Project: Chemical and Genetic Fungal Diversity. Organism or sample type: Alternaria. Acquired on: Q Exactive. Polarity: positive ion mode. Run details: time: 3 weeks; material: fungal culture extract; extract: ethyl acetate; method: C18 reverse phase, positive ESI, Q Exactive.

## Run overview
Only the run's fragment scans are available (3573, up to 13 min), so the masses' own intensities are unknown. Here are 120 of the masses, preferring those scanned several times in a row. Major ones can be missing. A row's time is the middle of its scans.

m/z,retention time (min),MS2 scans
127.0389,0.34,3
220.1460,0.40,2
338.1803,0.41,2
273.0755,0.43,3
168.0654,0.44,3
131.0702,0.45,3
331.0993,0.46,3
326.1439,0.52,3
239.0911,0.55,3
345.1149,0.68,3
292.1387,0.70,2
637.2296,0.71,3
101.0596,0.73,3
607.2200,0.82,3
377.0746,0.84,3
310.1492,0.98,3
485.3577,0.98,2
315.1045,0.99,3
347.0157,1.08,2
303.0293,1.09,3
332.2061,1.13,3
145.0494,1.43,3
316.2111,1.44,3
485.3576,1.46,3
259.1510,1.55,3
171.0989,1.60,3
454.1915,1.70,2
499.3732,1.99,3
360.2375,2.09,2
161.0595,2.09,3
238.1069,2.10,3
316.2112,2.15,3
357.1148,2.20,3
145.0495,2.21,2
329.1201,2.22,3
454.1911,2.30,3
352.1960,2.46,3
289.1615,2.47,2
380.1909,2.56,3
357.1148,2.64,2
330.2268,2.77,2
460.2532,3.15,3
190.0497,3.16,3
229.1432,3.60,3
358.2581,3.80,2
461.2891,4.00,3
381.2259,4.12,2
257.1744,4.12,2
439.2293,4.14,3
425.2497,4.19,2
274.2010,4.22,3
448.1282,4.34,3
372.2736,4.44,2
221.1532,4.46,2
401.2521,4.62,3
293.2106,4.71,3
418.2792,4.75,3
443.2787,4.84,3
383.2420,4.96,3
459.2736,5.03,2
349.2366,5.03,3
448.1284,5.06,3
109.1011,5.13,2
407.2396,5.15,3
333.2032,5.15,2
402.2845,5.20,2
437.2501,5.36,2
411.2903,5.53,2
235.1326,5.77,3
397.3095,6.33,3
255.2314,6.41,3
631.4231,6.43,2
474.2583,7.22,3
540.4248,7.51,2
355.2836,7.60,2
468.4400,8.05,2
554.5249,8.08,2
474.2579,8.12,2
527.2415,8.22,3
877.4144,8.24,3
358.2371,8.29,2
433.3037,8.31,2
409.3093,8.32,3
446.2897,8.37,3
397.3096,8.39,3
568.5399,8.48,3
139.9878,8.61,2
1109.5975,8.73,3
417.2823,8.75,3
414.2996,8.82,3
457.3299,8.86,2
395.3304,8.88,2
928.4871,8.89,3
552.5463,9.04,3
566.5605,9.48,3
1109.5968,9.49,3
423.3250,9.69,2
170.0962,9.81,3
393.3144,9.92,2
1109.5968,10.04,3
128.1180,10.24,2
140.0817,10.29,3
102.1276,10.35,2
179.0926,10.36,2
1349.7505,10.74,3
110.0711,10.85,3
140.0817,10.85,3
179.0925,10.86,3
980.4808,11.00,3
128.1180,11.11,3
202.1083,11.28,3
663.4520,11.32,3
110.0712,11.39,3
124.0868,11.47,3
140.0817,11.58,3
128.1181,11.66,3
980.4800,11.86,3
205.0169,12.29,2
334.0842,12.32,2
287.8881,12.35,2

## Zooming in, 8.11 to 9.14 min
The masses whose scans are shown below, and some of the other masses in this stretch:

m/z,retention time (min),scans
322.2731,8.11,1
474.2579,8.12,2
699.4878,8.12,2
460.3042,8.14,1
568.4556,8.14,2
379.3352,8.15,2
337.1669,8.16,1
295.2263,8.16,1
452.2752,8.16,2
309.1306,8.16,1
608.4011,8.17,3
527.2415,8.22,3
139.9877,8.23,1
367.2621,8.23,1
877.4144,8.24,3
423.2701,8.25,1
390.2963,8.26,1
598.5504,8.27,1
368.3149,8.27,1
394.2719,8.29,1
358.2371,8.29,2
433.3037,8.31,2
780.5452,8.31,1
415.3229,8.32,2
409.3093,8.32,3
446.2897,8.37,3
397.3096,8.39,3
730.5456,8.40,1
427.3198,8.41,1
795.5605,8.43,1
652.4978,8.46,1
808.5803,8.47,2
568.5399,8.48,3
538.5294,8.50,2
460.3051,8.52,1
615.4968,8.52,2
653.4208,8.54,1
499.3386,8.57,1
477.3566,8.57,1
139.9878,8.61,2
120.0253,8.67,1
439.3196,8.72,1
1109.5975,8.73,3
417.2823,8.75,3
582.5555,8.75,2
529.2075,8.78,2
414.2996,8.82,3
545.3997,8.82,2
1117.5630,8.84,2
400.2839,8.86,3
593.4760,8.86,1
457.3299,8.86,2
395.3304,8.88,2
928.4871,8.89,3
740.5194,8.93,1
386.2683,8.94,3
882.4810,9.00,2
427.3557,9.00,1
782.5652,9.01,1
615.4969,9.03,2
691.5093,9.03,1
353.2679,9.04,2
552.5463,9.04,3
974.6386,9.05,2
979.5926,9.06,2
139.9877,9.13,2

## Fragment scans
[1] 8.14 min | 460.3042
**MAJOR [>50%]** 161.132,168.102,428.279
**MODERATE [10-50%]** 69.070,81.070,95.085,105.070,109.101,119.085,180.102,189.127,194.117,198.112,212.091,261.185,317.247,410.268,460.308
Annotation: C27H42NO5+; most likely C27H41NO5 as [M+H]+. No structure assigned.
Peaks: 460.308: C27H42NO5+ (precursor); 428.279: C26H38NO4+; 410.268: C26H36NO3+; 317.247: C21H33O2+; 261.185: C17H25O2+; 212.091: C10H14NO4+; 198.112: C10H16NO3+; 194.117: C11H16NO2+; 189.127: C13H17O+; 180.102: C10H14NO2+; 168.102: C9H14NO2+; 161.132: C12H17+; 119.085: C9H11+; 109.101: C8H13+; 105.070: C8H9+; 95.085: C7H11+; 81.070: C6H9+; 69.070: C5H9+

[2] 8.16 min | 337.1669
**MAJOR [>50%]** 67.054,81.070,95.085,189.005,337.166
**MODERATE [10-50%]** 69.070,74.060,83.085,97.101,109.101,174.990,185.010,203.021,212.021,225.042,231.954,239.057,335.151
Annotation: Reads as metal adduct ion.

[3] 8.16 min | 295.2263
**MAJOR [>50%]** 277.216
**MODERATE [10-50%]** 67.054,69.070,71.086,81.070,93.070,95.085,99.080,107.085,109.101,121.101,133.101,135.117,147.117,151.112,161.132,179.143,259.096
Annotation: C18H31O3+; most likely C18H30O3 as [M+H]+. No structure assigned.
Peaks: 277.216: C18H29O2+; 179.143: C12H19O+; 161.132: C12H17+; 151.112: C10H15O+; 147.117: C11H15+; 135.117: C10H15+; 133.101: C10H13+; 109.101: C8H13+; 107.085: C8H11+; 99.080: C6H11O+; 95.085: C7H11+; 93.070: C7H9+; 81.070: C6H9+; 71.086: C5H11+; 69.070: C5H9+; 67.054: C5H7+

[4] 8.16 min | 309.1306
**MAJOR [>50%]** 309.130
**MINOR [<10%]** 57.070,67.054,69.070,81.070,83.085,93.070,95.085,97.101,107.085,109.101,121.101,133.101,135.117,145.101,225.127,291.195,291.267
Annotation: Ion formula probably C14H22NaO6+.
Peaks: 309.130: C14H22NaO6+ (precursor); 145.101: C11H13+; 135.117: C10H15+; 133.101: C10H13+; 109.101: C8H13+; 107.085: C8H11+; 97.101: C7H13+; 95.085: C7H11+; 93.070: C7H9+; 83.085: C6H11+; 81.070: C6H9+; 69.070: C5H9+; 67.054: C5H7+; 57.070: C4H9+

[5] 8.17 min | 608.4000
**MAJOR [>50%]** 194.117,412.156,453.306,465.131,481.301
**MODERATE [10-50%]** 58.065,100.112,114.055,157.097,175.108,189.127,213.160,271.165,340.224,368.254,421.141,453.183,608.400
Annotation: C31H54N5O7+; most likely C31H53N5O7 as [M+H]+. No structure assigned. Likely class: Peptidomimetics.
Peaks: 608.400: C31H54N5O7+ (precursor); 481.301: C24H41N4O6+; 453.306: C23H41N4O5+; 368.254: C19H34N3O4+; 271.165: C13H23N2O4+; 213.160: C11H21N2O2+; 194.117: C11H16NO2+; 189.127: C13H17O+; 175.108: C7H15N2O3+; 157.097: C7H13N2O2+; 114.055: C5H8NO2+; 100.112: C6H14N+; 58.065: C3H8N+
Candidates for C31H53N5O7 [M+H]+, with the chance of each: CCC(C)C1NC(=O)C2CCCN2C(=O)C(C(C)CC)OC(=O)CCNC(=O)C(C)N(C)C(=O)C(C(C)CC)N(C)C1=O, p=10%; CCC(C)C1N=C(O)C2CCCN2C(=O)C(CC(C)C)OC(=O)CCN=C(O)C(C)N(C)C(=O)C(C(C)CC)N(C)C1=O, p=5%; not listed, p=85%

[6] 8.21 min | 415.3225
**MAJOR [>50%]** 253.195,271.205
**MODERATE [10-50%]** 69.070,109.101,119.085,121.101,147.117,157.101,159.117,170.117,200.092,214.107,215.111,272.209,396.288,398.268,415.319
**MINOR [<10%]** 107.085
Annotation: Low-mass fragments fit 170.117 C9H16NO2+, 159.117 C12H15+, 157.101 C12H13+, 147.117 C11H15+, 119.085 C9H11+, 109.101 C8H13+, 107.085 C8H11+, 69.070 C5H9+.

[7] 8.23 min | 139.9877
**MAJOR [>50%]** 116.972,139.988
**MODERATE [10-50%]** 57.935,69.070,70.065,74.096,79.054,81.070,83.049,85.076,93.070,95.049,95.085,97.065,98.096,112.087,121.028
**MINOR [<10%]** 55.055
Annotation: No confident match or formula.

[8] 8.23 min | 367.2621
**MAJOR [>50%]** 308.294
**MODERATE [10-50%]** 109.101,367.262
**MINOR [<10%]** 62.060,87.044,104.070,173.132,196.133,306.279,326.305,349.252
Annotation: Ion formula probably C25H35O2+. Much of the strong signal is not assigned to this ion.

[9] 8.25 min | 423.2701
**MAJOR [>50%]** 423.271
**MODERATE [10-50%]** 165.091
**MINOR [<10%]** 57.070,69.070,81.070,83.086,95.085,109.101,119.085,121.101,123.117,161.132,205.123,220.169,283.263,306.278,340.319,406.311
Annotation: Low-mass fragments fit 161.132 C12H17+, 123.117 C9H15+, 119.085 C9H11+, 109.101 C8H13+, 95.085 C7H11+, 83.086 C6H11+, 81.070 C6H9+, 69.070 C5H9+, 57.070 C4H9+.

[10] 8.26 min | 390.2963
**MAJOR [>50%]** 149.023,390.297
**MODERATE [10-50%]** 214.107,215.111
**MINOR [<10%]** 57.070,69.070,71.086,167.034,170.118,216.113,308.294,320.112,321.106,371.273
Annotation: Ion formula probably C22H41NNaO3+.

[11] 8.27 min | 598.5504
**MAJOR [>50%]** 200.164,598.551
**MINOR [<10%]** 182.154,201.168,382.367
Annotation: Ion formula probably C35H72N3O4+.
Peaks: 598.551: C35H72N3O4+ (precursor); 382.367: C24H48NO2+; 200.164: C11H22NO2+; 182.154: C11H20NO+

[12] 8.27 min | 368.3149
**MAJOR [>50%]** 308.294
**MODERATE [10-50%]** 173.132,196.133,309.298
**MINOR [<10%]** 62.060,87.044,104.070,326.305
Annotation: [M+H]+ of C22H41NO3; a weak lead is 2-[[(Z)-octadec-9-enoyl]amino]ethyl acetate, CCCCCCCCC=CCCCCCCCC(=O)NCCOC(C)=O or something close to it.
Peaks: 326.305: C20H40NO2+; 308.294: C20H38NO+; 196.133: C11H18NO2+; 173.132: C13H17+; 104.070: C4H10NO2+; 87.044: C4H7O2+; 62.060: C2H8NO+

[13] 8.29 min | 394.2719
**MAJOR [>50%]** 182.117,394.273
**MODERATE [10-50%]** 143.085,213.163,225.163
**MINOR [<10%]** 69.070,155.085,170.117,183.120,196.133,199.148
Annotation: Ion formula probably C26H36NO2+.
Peaks: 394.273: C26H36NO2+ (precursor); 225.163: C17H21+; 213.163: C16H21+; 199.148: C15H19+; 196.133: C11H18NO2+; 182.117: C10H16NO2+; 170.117: C9H16NO2+; 155.085: C12H11+; 143.085: C11H11+; 69.070: C5H9+

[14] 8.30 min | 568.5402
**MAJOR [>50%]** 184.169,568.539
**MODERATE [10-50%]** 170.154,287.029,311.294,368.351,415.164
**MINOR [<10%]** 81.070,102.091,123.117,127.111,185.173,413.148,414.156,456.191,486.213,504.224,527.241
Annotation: Tentative formulas, best first: C34H70N3O3+ 0.92. The first would be C34H69N3O3 as [M+H]+. If C34H70N3O3+: fragment formulas: 368.351 C23H46NO2+, 311.294 C20H39O2+, 184.169 C11H22NO+, 170.154 C10H20NO+, 127.111 C8H15O+, 123.117 C9H15+, 102.091 C5H12NO+, 81.070 C6H9+.

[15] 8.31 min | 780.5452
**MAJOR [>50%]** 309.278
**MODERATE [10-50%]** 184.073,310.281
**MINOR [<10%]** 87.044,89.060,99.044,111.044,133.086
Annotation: C40H78NO13+; most likely C40H74O13 as [M+NH4]+. No structure assigned. A better scan would help confirm this.
Peaks: 309.278: C20H37O2+; 133.086: C6H13O3+; 111.044: C6H7O2+; 99.044: C5H7O2+; 89.060: C4H9O2+; 87.044: C4H7O2+

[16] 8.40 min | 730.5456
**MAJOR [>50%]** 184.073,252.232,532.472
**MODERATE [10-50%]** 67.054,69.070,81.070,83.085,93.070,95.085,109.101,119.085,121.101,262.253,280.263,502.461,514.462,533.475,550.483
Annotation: Neutral losses: C6H12O6 to 550.483. Low-mass fragments fit 119.085 C9H11+, 109.101 C8H13+, 95.085 C7H11+, 93.070 C7H9+, 83.085 C6H11+, 81.070 C6H9+, 69.070 C5H9+, 67.054 C5H7+.

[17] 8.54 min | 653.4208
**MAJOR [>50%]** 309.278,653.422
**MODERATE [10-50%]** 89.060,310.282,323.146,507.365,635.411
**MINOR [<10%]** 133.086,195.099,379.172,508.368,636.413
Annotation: Neutral losses: H2O to 635.411, C6H10O4 to 507.365. Low-mass fragments fit 133.086 C6H13O3+, 89.060 C4H9O2+.

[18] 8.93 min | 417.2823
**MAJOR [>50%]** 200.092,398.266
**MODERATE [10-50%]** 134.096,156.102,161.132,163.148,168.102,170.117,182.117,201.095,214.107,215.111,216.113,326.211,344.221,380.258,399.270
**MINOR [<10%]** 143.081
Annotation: C25H38NO4+; most likely C25H37NO4 as [M+H]+. No structure assigned. What was isolated is the M+1 isotope of that ion.

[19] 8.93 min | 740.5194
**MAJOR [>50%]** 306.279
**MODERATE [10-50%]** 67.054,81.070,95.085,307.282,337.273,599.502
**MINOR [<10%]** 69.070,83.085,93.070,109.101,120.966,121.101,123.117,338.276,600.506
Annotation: Probably PE 34:1, C39H76NO8P, as [M+Na]+. Another ion of the same compound would help confirm this.
Peaks: 337.273: C21H37O3+; 306.279: C20H36NO+; 123.117: C9H15+; 109.101: C8H13+; 95.085: C7H11+; 93.070: C7H9+; 83.085: C6H11+; 81.070: C6H9+; 69.070: C5H9+; 67.054: C5H7+

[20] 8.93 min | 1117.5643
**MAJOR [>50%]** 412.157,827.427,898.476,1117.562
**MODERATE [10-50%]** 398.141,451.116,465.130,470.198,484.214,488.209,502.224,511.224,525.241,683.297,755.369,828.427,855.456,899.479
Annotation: No confident match or formula.

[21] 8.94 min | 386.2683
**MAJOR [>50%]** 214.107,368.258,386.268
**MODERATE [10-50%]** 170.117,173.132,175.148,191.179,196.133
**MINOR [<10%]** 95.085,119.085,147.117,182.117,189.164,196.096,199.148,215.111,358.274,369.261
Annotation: C24H36NO3+; most likely C24H35NO3 as [M+H]+. No structure assigned.
Peaks: 386.268: C24H36NO3+ (precursor); 368.258: C24H34NO2+; 358.274: C23H36NO2+; 199.148: C15H19+; 196.133: C11H18NO2+; 196.096: C10H14NO3+; 191.179: C14H23+; 189.164: C14H21+; 182.117: C10H16NO2+; 175.148: C13H19+; 173.132: C13H17+; 170.117: C9H16NO2+; 147.117: C11H15+; 119.085: C9H11+; 95.085: C7H11+

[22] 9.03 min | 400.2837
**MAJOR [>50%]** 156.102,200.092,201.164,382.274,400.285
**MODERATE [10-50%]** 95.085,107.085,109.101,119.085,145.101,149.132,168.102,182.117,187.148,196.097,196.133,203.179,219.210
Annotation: C25H38NO3+; most likely C25H37NO3 as [M+H]+. No structure assigned.
Peaks: 400.285: C25H38NO3+ (precursor); 382.274: C25H36NO2+; 219.210: C16H27+; 203.179: C15H23+; 201.164: C15H21+; 196.133: C11H18NO2+; 196.097: C10H14NO3+; 187.148: C14H19+; 182.117: C10H16NO2+; 168.102: C9H14NO2+; 156.102: C8H14NO2+; 149.132: C11H17+; 145.101: C11H13+; 119.085: C9H11+; 109.101: C8H13+; 107.085: C8H11+; 95.085: C7H11+
Candidates for C25H37NO3 [M+H]+, with the chance of each: CC=C(C)C1C(C)=CC2CCCC(C)C2C1C(=O)C1=C(O)C(C(C)C)N(C)C1=O, p=42%; CC=C(C)C1C(C)=CC2CCCC(C)C2C1C(O)=C1C(=O)NC(C(C)CC)C1=O (in silico), p=4%; not listed, p=54%

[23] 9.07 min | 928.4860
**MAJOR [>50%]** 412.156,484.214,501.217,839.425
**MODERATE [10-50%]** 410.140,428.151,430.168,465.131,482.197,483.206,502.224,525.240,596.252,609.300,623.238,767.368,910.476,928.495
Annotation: Ion formula probably C44H75NNaO18+. Another ion of the same compound would help confirm this.
Peaks: 928.495: C44H75NNaO18+ (precursor); 910.476: C44H73NNaO17+; 839.425: C40H66NNaO16+•; 623.238: C24H42NNaO16+•; 609.300: C27H47NO14+•; 525.240: C22H39NO13+•; 502.224: C21H37NNaO11+; 484.214: C21H35NNaO10+; 430.168: C17H29NNaO10+; 428.151: C17H27NNaO10+; 412.156: C17H27NNaO9+

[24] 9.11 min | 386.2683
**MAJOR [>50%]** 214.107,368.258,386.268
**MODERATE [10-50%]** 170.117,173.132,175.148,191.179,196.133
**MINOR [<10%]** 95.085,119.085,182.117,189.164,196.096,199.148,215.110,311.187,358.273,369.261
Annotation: C24H36NO3+; most likely C24H35NO3 as [M+H]+. No structure assigned.
Peaks: 386.268: C24H36NO3+ (precursor); 368.258: C24H34NO2+; 358.273: C23H36NO2+; 199.148: C15H19+; 196.133: C11H18NO2+; 196.096: C10H14NO3+; 191.179: C14H23+; 189.164: C14H21+; 182.117: C10H16NO2+; 175.148: C13H19+; 173.132: C13H17+; 170.117: C9H16NO2+; 119.085: C9H11+; 95.085: C7H11+

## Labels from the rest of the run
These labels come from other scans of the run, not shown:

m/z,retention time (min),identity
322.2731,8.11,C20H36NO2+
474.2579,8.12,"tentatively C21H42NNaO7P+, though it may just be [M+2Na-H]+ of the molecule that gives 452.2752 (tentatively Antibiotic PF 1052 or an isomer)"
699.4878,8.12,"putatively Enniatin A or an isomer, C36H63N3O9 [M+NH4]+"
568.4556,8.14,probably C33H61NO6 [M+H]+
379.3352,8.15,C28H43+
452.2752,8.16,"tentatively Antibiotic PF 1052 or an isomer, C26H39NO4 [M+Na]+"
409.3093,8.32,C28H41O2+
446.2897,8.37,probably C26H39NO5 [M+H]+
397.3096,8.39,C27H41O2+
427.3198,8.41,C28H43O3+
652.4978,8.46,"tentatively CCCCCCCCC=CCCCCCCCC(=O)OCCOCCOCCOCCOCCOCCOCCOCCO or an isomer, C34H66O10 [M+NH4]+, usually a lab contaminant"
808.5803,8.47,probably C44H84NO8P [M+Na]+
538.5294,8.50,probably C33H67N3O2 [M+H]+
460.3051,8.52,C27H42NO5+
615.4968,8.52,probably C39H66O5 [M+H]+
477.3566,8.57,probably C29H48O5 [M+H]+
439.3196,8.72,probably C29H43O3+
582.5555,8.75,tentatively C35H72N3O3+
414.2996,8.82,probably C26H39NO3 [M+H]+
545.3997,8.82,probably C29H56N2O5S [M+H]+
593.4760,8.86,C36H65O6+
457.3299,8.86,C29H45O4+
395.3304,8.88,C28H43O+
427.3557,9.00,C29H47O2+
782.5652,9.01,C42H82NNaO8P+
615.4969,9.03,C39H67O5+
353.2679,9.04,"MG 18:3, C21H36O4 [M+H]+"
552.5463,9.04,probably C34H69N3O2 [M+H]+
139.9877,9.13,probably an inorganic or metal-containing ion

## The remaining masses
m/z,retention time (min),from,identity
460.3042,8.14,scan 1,probably C27H41NO5 [M+H]+
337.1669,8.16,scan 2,probably a metal adduct ion
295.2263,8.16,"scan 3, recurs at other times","probably C18H30O3 [M+H]+ (perhaps background, or a peak's tail)"
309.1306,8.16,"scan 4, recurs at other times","tentatively C14H22NaO6+ (perhaps background, or a peak's tail)"
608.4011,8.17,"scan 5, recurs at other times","probably C31H53N5O7 [M+H]+ (perhaps background, or a peak's tail)"
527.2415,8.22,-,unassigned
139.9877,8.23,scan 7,unassigned
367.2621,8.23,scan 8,tentatively C25H35O2+ (the spectrum may be mixed)
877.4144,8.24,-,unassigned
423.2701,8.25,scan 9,unassigned
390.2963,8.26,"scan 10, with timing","probably [M+Na]+ of the molecule that gives 368.3149 (tentatively 2-[[(Z)-octadec-9-enoyl]amino]ethyl acetate or an isomer), usually a lab contaminant"
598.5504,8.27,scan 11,tentatively C35H72N3O4+
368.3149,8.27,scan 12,"tentatively 2-[[(Z)-octadec-9-enoyl]amino]ethyl acetate or an isomer, C22H41NO3 [M+H]+, usually a lab contaminant"
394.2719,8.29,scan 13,tentatively C26H36NO2+
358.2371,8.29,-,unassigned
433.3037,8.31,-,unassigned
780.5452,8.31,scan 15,probably C40H74O13 [M+NH4]+
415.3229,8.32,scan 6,unassigned
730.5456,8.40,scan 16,unassigned
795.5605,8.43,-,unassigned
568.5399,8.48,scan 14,unassigned
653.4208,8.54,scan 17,unassigned
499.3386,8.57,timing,probably [M+Na]+ of the molecule that gives 477.3566 (C29H48O5)
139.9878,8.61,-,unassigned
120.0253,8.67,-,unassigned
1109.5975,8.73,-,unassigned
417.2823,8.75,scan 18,perhaps an isotope peak of C25H38NO4+
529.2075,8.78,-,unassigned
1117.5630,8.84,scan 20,unassigned
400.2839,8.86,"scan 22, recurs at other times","probably C25H37NO3 [M+H]+ (perhaps background, or a peak's tail)"
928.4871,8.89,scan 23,tentatively C44H75NNaO18+
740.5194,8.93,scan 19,"likely PE 34:1, C39H76NO8P [M+Na]+"
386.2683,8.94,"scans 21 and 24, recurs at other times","probably C24H35NO3 [M+H]+ (perhaps background, or a peak's tail)"
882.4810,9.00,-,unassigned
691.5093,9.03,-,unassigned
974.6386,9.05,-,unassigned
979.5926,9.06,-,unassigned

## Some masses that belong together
- At 8.27 min, 2 masses probably come from one molecule, tentatively 2-[[(Z)-octadec-9-enoyl]amino]ethyl acetate or an isomer (C22H41NO3), usually a lab contaminant: 368.3149 [M+H]+ and 390.2963 [M+Na]+.
- At 8.57 min, 2 masses probably come from one molecule, C29H48O5: 477.3566 [M+H]+ and 499.3386 [M+Na]+.